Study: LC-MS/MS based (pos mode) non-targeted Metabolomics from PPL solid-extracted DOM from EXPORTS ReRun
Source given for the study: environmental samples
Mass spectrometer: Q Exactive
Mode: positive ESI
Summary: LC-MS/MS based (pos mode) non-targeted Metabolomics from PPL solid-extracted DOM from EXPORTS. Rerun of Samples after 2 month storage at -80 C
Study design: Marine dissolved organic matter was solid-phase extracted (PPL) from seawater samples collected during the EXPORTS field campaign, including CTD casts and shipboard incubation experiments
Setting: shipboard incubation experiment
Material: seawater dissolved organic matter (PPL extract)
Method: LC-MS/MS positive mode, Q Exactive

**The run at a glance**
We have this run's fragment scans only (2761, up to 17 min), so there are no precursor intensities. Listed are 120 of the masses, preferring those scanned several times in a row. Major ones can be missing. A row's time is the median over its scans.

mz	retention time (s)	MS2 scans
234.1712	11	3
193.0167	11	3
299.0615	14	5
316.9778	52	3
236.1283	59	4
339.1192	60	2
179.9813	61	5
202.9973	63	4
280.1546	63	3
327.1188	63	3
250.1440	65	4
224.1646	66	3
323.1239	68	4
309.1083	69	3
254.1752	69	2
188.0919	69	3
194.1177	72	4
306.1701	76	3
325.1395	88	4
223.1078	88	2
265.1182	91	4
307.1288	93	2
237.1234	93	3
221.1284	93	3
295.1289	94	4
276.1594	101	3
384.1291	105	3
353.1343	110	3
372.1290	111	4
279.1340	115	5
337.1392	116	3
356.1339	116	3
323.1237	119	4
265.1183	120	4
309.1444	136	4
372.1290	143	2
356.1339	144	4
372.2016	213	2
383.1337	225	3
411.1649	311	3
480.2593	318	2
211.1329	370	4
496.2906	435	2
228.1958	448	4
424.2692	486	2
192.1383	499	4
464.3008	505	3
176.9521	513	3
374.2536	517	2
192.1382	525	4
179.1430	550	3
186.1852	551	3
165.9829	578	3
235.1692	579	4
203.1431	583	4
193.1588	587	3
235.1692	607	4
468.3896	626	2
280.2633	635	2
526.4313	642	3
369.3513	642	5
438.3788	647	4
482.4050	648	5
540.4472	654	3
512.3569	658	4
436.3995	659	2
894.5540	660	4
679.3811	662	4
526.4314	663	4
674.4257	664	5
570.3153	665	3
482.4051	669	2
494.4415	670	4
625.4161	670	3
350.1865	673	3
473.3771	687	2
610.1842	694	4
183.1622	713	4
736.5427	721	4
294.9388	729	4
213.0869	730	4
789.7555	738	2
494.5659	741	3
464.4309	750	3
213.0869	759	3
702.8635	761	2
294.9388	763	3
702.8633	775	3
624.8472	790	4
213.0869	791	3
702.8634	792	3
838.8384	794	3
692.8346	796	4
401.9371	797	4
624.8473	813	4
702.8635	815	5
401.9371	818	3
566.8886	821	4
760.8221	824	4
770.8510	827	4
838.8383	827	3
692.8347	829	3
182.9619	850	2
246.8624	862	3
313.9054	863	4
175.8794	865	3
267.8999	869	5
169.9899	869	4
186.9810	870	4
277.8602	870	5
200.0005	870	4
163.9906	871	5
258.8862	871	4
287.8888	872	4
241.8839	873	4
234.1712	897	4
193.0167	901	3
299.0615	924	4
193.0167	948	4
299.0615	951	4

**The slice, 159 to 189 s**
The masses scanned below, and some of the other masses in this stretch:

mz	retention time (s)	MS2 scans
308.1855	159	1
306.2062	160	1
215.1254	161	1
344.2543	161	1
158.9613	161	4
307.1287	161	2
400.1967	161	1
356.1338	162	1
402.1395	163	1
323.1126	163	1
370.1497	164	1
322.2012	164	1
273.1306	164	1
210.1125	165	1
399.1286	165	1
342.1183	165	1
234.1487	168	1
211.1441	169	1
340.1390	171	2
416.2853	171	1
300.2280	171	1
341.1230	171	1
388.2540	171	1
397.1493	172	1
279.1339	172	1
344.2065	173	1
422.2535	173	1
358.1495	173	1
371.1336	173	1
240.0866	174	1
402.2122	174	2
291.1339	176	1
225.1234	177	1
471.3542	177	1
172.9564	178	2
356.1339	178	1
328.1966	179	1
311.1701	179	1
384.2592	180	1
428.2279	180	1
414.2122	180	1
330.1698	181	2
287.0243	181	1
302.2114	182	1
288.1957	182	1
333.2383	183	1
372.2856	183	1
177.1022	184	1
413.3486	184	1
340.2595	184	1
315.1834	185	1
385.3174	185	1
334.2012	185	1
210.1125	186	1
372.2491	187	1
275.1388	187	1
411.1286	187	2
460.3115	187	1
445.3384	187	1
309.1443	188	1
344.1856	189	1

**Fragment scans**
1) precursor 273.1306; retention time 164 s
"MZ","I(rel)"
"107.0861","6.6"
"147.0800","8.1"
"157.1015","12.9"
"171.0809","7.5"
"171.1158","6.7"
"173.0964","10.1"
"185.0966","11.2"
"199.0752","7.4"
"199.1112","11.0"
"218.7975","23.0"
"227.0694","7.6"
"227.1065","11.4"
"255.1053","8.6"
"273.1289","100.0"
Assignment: Low-mass fragments fit 157.1015 C12H13+, 107.0861 C8H11+. No confident formula. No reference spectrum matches.

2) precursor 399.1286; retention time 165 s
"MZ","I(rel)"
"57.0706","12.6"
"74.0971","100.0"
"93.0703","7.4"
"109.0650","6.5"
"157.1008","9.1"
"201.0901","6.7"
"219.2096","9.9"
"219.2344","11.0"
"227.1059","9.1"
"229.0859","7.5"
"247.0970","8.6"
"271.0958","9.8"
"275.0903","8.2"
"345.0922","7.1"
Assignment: Best ion formula, uncertain: C18H23O10+. This scan alone may not settle the call. Some main peaks are unassigned, so the spectrum may be mixed.

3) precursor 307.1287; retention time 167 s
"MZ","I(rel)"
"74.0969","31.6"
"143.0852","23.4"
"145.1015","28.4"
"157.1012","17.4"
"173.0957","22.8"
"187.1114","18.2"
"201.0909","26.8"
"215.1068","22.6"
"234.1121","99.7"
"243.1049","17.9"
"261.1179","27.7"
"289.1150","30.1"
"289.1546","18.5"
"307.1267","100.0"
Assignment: Low-mass fragments fit 157.1012 C12H13+, 145.1015 C11H13+, 74.0969 C4H12N+. No confident formula. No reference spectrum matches.

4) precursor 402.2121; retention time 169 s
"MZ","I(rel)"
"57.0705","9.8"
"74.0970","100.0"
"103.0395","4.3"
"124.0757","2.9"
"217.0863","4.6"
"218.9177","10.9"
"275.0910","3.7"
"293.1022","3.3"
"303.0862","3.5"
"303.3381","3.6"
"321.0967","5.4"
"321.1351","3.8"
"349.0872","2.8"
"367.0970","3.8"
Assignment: Candidate ion formulas, none certain: C19H32NO8+ 0.62. Under C19H32NO8+: assigned ions: 217.0863 C13H13O3+, 103.0395 C4H7O3+, 57.0705 C4H9+. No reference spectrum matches.

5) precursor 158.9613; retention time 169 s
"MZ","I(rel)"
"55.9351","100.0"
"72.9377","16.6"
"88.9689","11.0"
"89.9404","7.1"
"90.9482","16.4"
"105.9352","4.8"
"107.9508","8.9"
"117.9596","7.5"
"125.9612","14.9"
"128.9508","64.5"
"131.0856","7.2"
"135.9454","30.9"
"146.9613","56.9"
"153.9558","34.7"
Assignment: Reads as salt cluster ion. Confidence 0.80.

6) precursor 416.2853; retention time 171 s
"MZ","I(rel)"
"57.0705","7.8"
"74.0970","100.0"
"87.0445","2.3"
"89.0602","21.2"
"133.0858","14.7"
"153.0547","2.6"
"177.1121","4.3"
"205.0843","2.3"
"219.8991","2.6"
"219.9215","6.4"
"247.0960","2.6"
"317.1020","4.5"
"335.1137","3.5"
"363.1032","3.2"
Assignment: Best ion formula, uncertain: C18H42NO9+. Confidence 0.50.
Peak assignments:
- 57.0705 C4H9+
- 89.0602 C4H9O2+
- 133.0858 C6H13O3+
- 177.1121 C8H17O4+

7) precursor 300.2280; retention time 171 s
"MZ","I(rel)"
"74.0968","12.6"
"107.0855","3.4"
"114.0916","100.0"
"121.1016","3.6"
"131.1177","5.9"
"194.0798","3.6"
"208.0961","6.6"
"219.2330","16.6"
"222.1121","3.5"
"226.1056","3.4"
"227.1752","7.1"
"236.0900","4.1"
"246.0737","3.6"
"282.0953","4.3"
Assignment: Likely formula C15H29N3O3 ([M+H]+, ion C15H30N3O3+). Confidence 0.89. Class: Carboxylic acids and derivatives. This scan alone may not settle the call.
Peak assignments:
- 74.0968 C4H12N+
- 114.0916 C6H12NO+
- 131.1177 C6H15N2O+
- 227.1752 C12H23N2O2+ loss of C3H7NO

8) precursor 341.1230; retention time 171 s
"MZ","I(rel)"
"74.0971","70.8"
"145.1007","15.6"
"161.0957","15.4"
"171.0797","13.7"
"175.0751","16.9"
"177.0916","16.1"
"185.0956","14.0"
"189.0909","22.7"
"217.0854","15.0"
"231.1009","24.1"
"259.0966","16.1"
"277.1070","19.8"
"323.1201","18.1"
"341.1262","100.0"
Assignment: Precursor loses CH2O2 + H2O to 277.1070. Low-mass fragments fit 74.0971 C4H12N+. No confident formula. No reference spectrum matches.

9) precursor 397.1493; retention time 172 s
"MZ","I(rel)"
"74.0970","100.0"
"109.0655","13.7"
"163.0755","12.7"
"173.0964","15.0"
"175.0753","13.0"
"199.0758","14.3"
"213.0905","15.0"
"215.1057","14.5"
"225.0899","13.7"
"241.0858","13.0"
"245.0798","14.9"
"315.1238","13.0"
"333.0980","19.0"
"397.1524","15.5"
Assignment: Likely formula C19H24O9 ([M+H]+, ion C19H25O9+).

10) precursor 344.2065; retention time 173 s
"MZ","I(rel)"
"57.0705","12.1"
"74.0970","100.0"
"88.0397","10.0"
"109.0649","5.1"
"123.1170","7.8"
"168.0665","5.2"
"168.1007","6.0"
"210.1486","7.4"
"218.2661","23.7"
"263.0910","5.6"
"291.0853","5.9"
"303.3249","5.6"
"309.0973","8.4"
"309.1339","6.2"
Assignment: Candidate ion formulas, none certain: C17H30NO6+ 0.65. Under C17H30NO6+: fragments: 210.1486 C12H20NO2+, 168.0665 C8H10NO3+, 123.1170 C9H15+, 109.0649 C7H9O+, 57.0705 C4H9+. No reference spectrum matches.

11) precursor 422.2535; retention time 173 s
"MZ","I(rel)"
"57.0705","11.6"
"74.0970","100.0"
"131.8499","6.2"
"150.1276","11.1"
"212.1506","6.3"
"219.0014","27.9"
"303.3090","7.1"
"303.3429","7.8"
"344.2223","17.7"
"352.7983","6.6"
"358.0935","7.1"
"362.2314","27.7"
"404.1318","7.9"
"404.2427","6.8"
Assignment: Best ion formula, uncertain: C23H36NO6+. Confidence 0.87.
Peak assignments:
- 57.0705 C4H9+
- 74.0970 C4H12N+
- 150.1276 C10H16N+
- 344.2223 C21H30NO3+ loss of C2H6O3

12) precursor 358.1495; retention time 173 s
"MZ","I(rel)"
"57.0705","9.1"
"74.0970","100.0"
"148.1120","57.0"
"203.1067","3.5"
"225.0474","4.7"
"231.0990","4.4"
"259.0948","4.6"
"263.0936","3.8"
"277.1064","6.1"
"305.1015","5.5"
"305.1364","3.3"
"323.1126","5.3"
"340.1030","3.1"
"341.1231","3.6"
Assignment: Best ion formula, uncertain: C16H24NO8+. Confidence 0.68.
Peak assignments:
- 57.0705 C4H9+
- 323.1126 C16H19O7+ loss of H2O + NH3

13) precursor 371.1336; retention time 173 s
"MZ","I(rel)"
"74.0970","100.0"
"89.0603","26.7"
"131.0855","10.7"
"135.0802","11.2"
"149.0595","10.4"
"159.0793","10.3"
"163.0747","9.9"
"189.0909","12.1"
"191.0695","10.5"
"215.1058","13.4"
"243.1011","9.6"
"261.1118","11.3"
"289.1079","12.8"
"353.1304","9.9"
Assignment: The ion is C17H23O9+. This scan alone may not settle the call.

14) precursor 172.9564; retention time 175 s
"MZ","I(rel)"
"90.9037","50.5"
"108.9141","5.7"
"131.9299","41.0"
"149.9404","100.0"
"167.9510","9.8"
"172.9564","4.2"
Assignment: Reads as inorganic or metal-containing ion. Confidence 0.80.

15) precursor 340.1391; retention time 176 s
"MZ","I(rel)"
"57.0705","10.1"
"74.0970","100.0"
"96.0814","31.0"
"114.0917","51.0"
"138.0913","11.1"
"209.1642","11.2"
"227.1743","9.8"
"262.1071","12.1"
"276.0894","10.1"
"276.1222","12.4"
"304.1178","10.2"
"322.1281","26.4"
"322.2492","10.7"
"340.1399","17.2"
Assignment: Best ion formula, uncertain: C16H22NO7+. Confidence 0.83.
Peak assignments:
- 57.0705 C4H9+
- 74.0970 C4H12N+
- 96.0814 C6H10N+
- 114.0917 C6H12NO+
- 138.0913 C8H12NO+
- 262.1071 C14H16NO4+ loss of C2H6O3
- 304.1178 C16H18NO5+ loss of 2 H2O
- 340.1399 C16H22NO7+ precursor

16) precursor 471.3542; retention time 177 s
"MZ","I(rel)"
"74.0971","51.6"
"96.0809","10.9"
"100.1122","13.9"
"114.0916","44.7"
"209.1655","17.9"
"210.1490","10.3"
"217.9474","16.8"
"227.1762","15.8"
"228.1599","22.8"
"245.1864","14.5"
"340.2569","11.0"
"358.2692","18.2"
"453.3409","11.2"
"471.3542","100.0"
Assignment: Tentatively NCCCCCC(=O)NCCCCCC(=O)NCCCCCC(=O)NCCCCCC(=O)O (C24H46N4O5, [M+H]+). Confidence 0.51.
Peak assignments:
- 74.0971 C4H12N+
- 96.0809 C6H10N+
- 100.1122 C6H14N+
- 114.0916 C6H12NO+
- 209.1655 C12H21N2O+
- 210.1490 C12H20NO2+
- 227.1762 C12H23N2O2+
- 228.1599 C12H22NO3+
- 245.1864 C12H25N2O3+
- 471.3542 C24H47N4O5+ precursor
Ranked candidates for C24H46N4O5 [M+H]+:
- NCCCCCC(=O)NCCCCCC(=O)NCCCCCC(=O)NCCCCCC(=O)O, p=51%
- not listed, p=49%

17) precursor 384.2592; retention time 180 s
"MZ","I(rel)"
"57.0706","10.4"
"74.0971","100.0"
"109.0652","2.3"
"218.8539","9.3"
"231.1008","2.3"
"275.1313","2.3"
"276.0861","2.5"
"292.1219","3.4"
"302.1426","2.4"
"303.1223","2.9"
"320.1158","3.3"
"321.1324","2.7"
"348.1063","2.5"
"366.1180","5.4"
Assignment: Low-mass fragments fit 74.0971 C4H12N+. Candidate ion formulas, none certain: C17H38NO8+ 0.09. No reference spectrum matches.

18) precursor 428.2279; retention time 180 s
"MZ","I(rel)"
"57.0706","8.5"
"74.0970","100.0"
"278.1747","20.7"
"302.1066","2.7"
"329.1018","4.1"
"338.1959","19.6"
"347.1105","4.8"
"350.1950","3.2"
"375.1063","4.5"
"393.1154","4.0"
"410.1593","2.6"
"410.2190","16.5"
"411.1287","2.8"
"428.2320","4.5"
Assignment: Best ion formula, uncertain: C21H34NO8+. Confidence 0.61.
Peak assignments:
- 57.0706 C4H9+
- 74.0970 C4H12N+
- 410.2190 C21H32NO7+ loss of H2O
- 428.2320 C21H34NO8+ precursor

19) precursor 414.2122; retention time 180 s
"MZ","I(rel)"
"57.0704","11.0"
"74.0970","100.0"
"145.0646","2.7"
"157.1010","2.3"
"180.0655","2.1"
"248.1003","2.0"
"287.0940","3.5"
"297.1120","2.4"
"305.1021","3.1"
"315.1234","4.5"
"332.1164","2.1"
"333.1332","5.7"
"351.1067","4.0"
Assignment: Candidate ion formulas, none certain: C20H32NO8+ 0.76. Under C20H32NO8+: assigned ions: 333.1332 C18H21O6+, 315.1234 C18H19O5+, 57.0704 C4H9+. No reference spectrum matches.

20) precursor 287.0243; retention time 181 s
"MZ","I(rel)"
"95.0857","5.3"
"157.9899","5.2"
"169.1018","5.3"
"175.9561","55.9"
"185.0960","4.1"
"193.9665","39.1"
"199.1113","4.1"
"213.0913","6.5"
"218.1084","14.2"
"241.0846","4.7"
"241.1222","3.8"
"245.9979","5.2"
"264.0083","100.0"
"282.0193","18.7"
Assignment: No confident formula. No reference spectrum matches.

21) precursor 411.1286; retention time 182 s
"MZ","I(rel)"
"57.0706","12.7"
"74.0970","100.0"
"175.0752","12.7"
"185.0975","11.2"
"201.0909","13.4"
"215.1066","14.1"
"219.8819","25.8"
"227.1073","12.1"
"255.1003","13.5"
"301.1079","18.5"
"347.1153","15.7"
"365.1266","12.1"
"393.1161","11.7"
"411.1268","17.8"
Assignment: Likely formula C19H22O10 ([M+H]+, ion C19H23O10+).

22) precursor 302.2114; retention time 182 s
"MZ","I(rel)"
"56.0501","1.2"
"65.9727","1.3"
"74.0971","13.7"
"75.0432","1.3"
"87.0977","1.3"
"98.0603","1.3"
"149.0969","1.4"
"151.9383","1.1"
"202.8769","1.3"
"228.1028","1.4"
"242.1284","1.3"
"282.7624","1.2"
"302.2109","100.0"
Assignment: Best ion formula, uncertain: C19H28NO2+. Confidence 0.76.
Peak assignments:
- 56.0501 C3H6N+
- 74.0971 C4H12N+
- 98.0603 C5H8NO+
- 149.0969 C10H13O+
- 302.2109 C19H28NO2+ precursor

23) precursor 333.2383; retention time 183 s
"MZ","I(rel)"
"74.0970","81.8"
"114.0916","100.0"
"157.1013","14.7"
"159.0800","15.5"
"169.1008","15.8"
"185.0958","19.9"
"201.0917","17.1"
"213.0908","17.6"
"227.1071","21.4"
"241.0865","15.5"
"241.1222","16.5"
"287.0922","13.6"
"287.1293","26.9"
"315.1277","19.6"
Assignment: Likely formula C16H29NO5 ([M+NH4]+, ion C16H33N2O5+). This scan alone may not settle the call. Confidence 0.81.
Peak assignments:
- 74.0970 C4H12N+
- 114.0916 C6H12NO+
- 157.1013 C12H13+
- 159.0800 C11H11O+
- 169.1008 C13H13+

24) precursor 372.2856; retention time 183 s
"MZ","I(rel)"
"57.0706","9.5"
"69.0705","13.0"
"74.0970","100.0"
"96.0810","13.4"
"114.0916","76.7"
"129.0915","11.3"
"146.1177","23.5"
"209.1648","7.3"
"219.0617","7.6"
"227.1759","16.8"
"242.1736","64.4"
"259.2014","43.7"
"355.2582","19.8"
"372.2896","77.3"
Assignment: Low-mass fragments fit 146.1177 C7H16NO2+, 129.0915 C7H13O2+, 114.0916 C6H12NO+, 96.0810 C6H10N+, 74.0970 C4H12N+, 69.0705 C5H9+, 57.0706 C4H9+. No confident formula. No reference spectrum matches.

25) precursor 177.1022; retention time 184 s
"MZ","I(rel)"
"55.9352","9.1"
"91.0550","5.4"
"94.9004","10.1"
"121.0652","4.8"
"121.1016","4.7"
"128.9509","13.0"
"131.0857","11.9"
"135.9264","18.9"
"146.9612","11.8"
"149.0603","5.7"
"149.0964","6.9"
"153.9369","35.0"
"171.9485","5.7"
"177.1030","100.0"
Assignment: Best ion formula, uncertain: C10H13N2O+.

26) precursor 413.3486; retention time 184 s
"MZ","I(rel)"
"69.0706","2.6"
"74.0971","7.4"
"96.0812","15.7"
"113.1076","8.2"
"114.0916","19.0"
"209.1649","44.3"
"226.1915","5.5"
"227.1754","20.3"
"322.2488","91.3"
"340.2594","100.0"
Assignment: Candidate ion formulas, none certain: C22H45N4O3+ 0.64. If right, neutral C22H44N4O3, [M+H]+. Under C22H45N4O3+: peaks explained: 340.2594 C18H34N3O3+, 227.1754 C12H23N2O2+, 226.1915 C12H24N3O+, 209.1649 C12H21N2O+, 114.0916 C6H12NO+, 113.1076 C6H13N2+, 96.0812 C6H10N+, 74.0971 C4H12N+. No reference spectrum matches.

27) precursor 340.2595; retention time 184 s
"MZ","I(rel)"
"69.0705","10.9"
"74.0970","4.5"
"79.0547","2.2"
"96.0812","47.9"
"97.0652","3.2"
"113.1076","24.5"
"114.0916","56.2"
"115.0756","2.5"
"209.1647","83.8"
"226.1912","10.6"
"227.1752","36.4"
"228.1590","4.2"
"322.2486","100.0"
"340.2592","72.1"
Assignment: The ion is C18H34N3O3+. Confidence 0.99. Class: Lactams.
Peak assignments:
- 69.0705 C5H9+
- 74.0970 C4H12N+
- 96.0812 C6H10N+
- 113.1076 C6H13N2+
- 114.0916 C6H12NO+
- 209.1647 C12H21N2O+
- 226.1912 C12H24N3O+
- 227.1752 C12H23N2O2+
- 340.2592 C18H34N3O3+ precursor

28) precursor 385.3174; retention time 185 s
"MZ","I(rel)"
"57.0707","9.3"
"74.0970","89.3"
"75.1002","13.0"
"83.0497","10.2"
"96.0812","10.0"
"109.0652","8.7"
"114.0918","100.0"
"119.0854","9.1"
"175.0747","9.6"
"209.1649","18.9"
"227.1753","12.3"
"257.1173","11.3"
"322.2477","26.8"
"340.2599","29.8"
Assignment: Precursor loses C2H7N to 340.2599. Low-mass fragments fit 119.0854 C9H11+, 114.0918 C6H12NO+, 109.0652 C7H9O+, 96.0812 C6H10N+, 83.0497 C5H7O+, 74.0970 C4H12N+. Candidate ion formulas, none certain: C20H41N4O3+ 0.27. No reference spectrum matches.

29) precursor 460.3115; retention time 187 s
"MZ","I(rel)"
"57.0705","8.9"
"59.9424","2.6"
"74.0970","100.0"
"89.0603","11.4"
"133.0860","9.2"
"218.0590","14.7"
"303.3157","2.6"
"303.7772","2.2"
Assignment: Low-mass fragments fit 133.0860 C6H13O3+, 89.0603 C4H9O2+, 74.0970 C4H12N+, 57.0705 C4H9+. No confident formula. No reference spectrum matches.

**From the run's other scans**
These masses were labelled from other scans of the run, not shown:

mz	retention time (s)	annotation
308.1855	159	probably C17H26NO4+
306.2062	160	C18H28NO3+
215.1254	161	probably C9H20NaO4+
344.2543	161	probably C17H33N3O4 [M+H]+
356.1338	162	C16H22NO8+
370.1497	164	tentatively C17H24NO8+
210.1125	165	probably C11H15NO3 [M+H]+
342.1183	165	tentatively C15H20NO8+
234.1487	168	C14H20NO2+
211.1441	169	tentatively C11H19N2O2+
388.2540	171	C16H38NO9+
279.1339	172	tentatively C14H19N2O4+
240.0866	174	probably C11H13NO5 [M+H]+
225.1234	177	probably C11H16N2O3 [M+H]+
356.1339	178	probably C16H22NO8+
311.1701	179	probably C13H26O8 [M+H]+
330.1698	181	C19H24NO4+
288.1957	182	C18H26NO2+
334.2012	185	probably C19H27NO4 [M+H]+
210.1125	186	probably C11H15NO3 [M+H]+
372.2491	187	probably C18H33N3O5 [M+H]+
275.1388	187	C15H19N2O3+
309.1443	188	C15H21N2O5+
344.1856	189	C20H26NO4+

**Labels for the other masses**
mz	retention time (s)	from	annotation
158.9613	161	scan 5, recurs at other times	probably a salt cluster ion (perhaps background, or a peak's tail)
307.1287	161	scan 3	unlabelled
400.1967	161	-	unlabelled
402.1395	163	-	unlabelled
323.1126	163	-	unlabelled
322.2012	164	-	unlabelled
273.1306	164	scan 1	unlabelled
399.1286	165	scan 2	tentatively C18H23O10+ (the spectrum may be mixed)
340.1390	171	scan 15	tentatively C16H22NO7+
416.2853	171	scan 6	tentatively C18H42NO9+, in a PEG-type series, so probably a contaminant
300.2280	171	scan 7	probably C15H29N3O3 [M+H]+
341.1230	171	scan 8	unlabelled
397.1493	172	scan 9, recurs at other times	probably C19H24O9 [M+H]+ (perhaps background, or a peak's tail)
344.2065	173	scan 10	unlabelled
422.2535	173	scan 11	tentatively C23H36NO6+
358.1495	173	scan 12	tentatively C16H24NO8+
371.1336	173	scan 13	probably C17H23O9+
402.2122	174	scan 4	unlabelled
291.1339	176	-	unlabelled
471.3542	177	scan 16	tentatively NCCCCCC(=O)NCCCCCC(=O)NCCCCCC(=O)NCCCCCC(=O)O, C24H46N4O5 [M+H]+, usually a lab contaminant
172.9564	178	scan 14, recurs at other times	probably an inorganic or metal-containing ion (perhaps background, or a peak's tail)
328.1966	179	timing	probably [M+NH4]+ of the molecule that gives 311.1701 (C13H26O8)
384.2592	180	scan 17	unlabelled
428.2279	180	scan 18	tentatively C21H34NO8+
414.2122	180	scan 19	unlabelled
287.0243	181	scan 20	unlabelled
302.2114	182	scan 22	tentatively C19H28NO2+
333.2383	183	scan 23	probably C16H29NO5 [M+NH4]+
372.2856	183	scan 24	unlabelled
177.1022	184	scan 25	tentatively C10H13N2O+
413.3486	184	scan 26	unlabelled
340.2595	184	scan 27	C18H34N3O3+
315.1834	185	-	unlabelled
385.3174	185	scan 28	unlabelled
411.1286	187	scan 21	probably C19H22O10 [M+H]+
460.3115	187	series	probably a PEG-type polymer or detergent, in a series 44.026 Da apart in neutral mass
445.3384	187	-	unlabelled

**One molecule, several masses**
- At 179 s, 2 masses probably come from one molecule, C13H26O8: 311.1701 [M+H]+ and 328.1966 [M+NH4]+.